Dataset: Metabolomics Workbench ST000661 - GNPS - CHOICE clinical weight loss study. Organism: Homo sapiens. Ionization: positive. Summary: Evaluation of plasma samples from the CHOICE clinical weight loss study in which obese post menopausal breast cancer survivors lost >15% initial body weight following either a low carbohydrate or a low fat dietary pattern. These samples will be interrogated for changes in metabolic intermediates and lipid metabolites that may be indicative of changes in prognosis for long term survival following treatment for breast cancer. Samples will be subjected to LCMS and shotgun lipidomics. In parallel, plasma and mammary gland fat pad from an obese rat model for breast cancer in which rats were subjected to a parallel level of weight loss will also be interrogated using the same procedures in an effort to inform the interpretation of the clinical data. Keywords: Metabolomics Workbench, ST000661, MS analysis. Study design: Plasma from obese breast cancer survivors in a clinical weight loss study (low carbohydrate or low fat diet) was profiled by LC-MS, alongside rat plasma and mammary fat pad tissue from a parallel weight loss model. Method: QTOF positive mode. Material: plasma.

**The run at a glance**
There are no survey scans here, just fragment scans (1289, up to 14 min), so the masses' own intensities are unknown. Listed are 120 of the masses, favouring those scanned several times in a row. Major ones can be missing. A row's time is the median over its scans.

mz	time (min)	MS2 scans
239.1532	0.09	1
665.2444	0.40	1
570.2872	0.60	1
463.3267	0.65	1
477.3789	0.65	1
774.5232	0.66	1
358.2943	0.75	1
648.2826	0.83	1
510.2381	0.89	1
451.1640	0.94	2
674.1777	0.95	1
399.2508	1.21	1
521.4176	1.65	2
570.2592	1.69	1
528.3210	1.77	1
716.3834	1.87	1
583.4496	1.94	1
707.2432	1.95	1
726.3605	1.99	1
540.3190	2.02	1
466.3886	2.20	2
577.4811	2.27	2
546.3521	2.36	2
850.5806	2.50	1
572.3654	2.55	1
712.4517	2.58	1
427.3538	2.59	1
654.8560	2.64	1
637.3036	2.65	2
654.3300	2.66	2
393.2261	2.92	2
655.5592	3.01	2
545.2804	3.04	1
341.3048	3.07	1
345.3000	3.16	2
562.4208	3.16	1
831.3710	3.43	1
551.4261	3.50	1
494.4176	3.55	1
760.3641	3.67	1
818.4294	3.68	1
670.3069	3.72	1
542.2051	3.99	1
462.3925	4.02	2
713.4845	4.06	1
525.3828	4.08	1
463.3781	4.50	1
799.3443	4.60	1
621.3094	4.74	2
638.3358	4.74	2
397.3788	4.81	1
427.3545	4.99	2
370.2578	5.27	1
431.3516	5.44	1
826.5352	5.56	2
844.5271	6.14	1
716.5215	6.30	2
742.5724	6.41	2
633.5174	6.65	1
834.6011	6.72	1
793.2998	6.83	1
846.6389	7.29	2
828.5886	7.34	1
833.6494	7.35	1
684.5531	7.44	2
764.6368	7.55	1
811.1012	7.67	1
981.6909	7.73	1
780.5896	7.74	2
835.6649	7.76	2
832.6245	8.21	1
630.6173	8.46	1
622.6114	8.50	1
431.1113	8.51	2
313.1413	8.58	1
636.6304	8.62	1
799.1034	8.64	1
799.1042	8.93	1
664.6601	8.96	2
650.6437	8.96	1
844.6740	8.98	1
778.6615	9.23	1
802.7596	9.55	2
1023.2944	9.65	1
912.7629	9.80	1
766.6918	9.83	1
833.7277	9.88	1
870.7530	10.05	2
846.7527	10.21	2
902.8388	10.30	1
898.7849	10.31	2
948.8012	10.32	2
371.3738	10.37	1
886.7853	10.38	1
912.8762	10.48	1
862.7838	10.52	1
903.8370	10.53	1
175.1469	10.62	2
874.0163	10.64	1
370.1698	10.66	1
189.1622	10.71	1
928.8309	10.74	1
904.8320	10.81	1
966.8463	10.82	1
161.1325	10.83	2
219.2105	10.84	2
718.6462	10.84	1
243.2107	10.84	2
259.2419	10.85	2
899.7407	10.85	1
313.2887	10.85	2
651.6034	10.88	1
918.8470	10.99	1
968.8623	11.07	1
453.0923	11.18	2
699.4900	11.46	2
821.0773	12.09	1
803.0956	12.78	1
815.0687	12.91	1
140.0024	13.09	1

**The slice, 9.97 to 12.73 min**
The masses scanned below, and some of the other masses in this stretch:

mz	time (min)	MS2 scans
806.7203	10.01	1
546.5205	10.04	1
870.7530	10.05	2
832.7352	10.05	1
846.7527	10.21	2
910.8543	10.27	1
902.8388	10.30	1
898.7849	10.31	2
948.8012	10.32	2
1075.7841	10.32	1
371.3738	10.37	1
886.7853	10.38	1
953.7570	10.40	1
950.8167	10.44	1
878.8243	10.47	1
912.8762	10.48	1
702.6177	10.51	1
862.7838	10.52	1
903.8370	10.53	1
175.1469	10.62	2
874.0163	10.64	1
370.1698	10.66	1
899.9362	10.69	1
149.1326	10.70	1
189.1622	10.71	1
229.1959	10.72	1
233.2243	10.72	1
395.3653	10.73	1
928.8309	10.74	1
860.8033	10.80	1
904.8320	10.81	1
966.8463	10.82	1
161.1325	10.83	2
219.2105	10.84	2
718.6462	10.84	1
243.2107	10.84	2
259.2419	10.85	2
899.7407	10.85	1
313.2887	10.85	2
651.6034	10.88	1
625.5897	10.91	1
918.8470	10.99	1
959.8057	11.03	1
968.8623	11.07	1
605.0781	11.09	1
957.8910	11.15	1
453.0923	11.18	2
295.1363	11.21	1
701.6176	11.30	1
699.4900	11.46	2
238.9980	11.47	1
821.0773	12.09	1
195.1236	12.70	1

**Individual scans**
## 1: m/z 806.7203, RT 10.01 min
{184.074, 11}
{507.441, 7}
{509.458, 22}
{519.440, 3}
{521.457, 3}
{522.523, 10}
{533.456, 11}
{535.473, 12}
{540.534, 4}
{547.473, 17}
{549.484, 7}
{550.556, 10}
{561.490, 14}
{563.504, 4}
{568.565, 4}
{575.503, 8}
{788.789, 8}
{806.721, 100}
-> Level 4: C50H96NO6+.
Fragment ions:
  507.441: C32H59O4+
  509.458: C32H61O4+
  519.440: C33H59O4+
  521.457: C33H61O4+
  522.523: C34H68NO2+
  533.456: C34H61O4+
  535.473: C34H63O4+
  540.534: C34H70NO3+
  547.473: C35H63O4+
  550.556: C36H72NO2+
  561.490: C36H65O4+
  563.504: C36H67O4+
  568.565: C36H74NO3+
  575.503: C37H67O4+
  806.721: C50H96NO6+ (precursor)

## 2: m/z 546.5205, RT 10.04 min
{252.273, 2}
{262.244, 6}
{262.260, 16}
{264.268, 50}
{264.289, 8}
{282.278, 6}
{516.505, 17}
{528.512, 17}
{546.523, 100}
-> The fragments point to ceramide: Cer 18:1;O2/18:1, C36H69NO3, [M+H-H2O]+.
Fragment ions:
  264.268: C18H34N+
  546.523: C36H68NO2+ (precursor)

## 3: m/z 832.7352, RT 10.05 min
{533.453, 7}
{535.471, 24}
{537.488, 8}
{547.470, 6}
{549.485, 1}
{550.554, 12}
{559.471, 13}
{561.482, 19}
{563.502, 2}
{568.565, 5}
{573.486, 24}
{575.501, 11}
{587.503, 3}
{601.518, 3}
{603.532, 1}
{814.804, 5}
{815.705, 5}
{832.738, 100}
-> Ion formula C52H98NO6+; adduct and structure open. (p = 1.00). Likely class: Glycerolipids.
Fragment ions:
  535.471: C34H63O4+
  537.488: C34H65O4+
  547.470: C35H63O4+
  550.554: C36H72NO2+
  559.471: C36H63O4+
  563.502: C36H67O4+
  568.565: C36H74NO3+
  573.486: C37H65O4+
  587.503: C38H67O4+
  601.518: C39H69O4+
  832.738: C52H98NO6+ (precursor)

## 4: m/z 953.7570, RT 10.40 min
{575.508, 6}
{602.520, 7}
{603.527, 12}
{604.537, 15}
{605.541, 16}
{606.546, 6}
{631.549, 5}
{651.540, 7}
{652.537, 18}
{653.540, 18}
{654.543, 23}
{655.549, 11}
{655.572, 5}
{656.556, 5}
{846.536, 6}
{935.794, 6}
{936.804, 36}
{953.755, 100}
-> Ion formula C61H102NaO6+; adduct and structure open. A better scan would help confirm this.

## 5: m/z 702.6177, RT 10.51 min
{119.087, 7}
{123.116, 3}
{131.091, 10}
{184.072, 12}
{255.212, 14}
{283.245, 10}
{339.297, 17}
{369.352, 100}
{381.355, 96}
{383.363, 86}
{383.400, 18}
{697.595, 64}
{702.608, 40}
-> CE 21:5, C48H76O2, [M+NH4]+; cholesteryl ester by its class-specific fragments.
Fragment ions:
  255.212: C19H27+
  369.352: C27H45+

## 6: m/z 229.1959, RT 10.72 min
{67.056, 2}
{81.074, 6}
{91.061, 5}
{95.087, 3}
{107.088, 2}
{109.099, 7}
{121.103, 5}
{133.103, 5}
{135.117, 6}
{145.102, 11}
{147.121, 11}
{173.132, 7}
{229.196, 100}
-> Ion formula probably C17H25+. A better scan would help confirm this.

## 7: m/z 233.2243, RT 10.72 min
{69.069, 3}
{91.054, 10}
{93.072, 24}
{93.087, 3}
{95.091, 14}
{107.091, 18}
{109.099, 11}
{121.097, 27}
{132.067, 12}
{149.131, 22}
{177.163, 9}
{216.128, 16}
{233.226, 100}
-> Losses from the precursor: C4H8 to 177.163. By mass alone: 91.054 C7H7+.

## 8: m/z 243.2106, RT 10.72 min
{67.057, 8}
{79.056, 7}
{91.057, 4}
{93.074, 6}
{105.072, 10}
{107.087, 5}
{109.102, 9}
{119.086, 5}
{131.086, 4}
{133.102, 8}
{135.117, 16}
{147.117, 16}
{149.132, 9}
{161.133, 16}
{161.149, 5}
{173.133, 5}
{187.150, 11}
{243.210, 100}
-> Ion formula C18H27+; adduct and structure open. (p = 1.00).
Fragment ions:
  109.102: C8H13+
  119.086: C9H11+
  131.086: C10H11+
  133.102: C10H13+
  135.117: C10H15+
  147.117: C11H15+ (C7H12 lost)
  161.133: C12H17+ (C6H10 lost)
  173.133: C13H17+ (C5H10 lost)
  243.210: C18H27+ (precursor)

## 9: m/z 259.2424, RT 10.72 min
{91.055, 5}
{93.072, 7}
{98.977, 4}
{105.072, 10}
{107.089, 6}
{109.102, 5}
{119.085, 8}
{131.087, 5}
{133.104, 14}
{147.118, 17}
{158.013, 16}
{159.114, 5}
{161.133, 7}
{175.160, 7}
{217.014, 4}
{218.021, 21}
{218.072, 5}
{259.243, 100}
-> Ion formula probably C19H31+. A better scan would help confirm this.

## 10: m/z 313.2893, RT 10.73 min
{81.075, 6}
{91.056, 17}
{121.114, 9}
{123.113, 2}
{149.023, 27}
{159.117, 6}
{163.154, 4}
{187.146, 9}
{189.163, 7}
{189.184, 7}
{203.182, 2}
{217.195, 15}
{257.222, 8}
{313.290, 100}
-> Ion formula probably C23H37+. A better scan would help confirm this.

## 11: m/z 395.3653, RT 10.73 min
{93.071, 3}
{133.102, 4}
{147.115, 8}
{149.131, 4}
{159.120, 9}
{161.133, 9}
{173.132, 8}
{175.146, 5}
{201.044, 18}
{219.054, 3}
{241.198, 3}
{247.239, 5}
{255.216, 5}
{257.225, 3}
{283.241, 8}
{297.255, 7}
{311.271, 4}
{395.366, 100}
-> By mass alone: 173.132 C13H17+, 161.133 C12H17+, 133.102 C10H13+, 93.071 C7H9+.

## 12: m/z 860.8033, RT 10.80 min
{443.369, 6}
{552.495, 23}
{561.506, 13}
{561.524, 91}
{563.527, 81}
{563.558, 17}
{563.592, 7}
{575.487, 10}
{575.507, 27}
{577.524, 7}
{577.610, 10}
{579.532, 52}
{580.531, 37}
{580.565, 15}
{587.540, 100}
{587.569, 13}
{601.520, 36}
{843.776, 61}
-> Ion formula C55H106NO5+; adduct and structure open. (p = 1.00).
Fragment ions:
  443.369: C33H47+
  561.524: C37H69O3+
  575.507: C37H67O4+
  580.531: C36H70NO4+
  580.565: C37H74NO3+
  587.540: C39H71O3+

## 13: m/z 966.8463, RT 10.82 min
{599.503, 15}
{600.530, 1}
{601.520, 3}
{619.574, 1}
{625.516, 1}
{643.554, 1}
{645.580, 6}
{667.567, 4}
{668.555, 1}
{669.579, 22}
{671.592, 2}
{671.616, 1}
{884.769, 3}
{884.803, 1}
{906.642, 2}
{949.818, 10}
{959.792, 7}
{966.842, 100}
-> Level 3: TG 59:6 | C62H108O6 | [M+NH4]+. Sum composition; the individual chains are not resolved.
Fragment ions:
  599.503: C39H67O4+
  601.520: C39H69O4+
  645.580: C42H77O4+
  667.567: C44H75O4+
  884.769: C56H102NO6+ (C6H10 lost)
  966.842: C62H112NO6+ (precursor)

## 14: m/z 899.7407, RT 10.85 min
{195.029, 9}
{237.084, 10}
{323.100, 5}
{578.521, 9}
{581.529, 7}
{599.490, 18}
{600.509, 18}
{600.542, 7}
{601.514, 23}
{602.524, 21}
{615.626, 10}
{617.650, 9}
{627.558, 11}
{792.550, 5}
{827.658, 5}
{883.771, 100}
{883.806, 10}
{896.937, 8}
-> Ion formula probably C55H104KO6+. Another ion of the same compound would help confirm this.

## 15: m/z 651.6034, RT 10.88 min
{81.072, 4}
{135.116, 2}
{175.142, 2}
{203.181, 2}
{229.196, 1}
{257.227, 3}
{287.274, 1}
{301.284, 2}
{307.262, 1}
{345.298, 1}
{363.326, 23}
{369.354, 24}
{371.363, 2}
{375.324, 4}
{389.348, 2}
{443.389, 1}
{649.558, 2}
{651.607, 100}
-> A weak lead: CE 18:1, C45H78O2, [M+H]+. (p = 0.58).
Fragment ions:
  135.116: C10H15+
  229.196: C17H25+
  257.227: C19H29+
  287.274: C21H35+
  307.262: C20H35O2+
  363.326: C24H43O2+
  369.354: C27H45+
  443.389: C30H51O2+
  651.607: C45H79O2+ (precursor)

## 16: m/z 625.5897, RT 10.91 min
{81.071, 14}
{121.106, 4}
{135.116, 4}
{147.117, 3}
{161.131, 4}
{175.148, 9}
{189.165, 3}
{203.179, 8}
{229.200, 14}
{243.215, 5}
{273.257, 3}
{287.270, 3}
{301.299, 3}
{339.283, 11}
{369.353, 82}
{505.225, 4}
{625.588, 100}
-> Ranked ion formulas (unconfirmed): C43H77O2+ 0.64. If right, neutral C43H76O2, [M+H]+. Assuming C43H77O2+: fragments: 369.353 C27H45+, 203.179 C15H23+, 175.148 C13H19+.

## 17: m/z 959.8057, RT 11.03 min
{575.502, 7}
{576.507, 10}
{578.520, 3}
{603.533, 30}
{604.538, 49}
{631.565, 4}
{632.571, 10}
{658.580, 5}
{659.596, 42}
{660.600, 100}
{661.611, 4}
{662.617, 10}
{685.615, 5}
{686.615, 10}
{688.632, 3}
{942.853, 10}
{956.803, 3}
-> Ion formula probably C61H108NaO6+. Another ion of the same compound would help confirm this.

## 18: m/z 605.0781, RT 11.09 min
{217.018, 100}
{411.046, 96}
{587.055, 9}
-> Ranked ion formulas (unconfirmed): C18H27N2O17P2+ 0.10.

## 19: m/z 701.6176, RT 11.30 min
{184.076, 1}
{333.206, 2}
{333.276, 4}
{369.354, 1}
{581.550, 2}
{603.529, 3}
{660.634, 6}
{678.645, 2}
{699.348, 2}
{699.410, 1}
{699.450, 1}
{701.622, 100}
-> Ion formula probably C47H82NaO2+. Another ion of the same compound would help confirm this.

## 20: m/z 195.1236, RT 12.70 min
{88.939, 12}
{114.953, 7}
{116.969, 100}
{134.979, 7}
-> Reads as inorganic or metal-containing ion. (p = 0.80)

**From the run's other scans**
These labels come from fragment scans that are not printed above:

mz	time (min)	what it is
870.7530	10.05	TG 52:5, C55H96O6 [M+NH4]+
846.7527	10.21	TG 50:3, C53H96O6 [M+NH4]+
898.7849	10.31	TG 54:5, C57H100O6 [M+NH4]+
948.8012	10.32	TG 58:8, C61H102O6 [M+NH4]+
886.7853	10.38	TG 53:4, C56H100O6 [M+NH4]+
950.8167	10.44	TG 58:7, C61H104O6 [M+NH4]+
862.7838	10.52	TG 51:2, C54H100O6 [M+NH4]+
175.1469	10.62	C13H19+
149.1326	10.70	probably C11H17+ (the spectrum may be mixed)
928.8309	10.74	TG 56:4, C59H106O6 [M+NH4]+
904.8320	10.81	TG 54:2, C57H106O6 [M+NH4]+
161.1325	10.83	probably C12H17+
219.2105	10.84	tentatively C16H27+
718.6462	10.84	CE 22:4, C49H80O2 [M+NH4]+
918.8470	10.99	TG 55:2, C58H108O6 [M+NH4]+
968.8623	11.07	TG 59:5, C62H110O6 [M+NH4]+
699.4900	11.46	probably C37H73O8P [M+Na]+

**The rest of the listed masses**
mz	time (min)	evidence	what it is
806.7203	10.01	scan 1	C50H96NO6+
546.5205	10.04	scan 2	Cer 18:1;O2/18:1, C36H69NO3 [M+H-H2O]+
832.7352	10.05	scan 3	C52H98NO6+
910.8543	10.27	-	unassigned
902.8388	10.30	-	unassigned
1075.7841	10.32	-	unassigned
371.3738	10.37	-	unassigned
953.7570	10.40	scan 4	probably C61H102NaO6+
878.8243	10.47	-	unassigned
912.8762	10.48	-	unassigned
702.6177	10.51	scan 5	CE 21:5, C48H76O2 [M+NH4]+
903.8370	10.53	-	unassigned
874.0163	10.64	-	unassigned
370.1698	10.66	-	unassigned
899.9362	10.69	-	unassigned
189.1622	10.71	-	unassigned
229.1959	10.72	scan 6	tentatively C17H25+
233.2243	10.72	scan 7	unassigned
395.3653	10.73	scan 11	unassigned
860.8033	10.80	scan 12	C55H106NO5+
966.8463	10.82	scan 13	TG 59:6, C62H108O6 [M+NH4]+
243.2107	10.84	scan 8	C18H27+
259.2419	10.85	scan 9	tentatively C19H31+
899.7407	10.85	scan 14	tentatively C55H104KO6+
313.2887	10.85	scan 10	tentatively C23H37+
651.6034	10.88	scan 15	tentatively CE 18:1, C45H78O2 [M+H]+
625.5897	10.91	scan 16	unassigned
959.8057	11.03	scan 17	tentatively C61H108NaO6+
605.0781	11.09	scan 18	unassigned
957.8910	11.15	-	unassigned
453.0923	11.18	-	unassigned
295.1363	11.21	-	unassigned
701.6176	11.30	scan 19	tentatively C47H82NaO2+
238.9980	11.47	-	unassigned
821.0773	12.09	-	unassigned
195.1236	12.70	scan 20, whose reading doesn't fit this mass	unassigned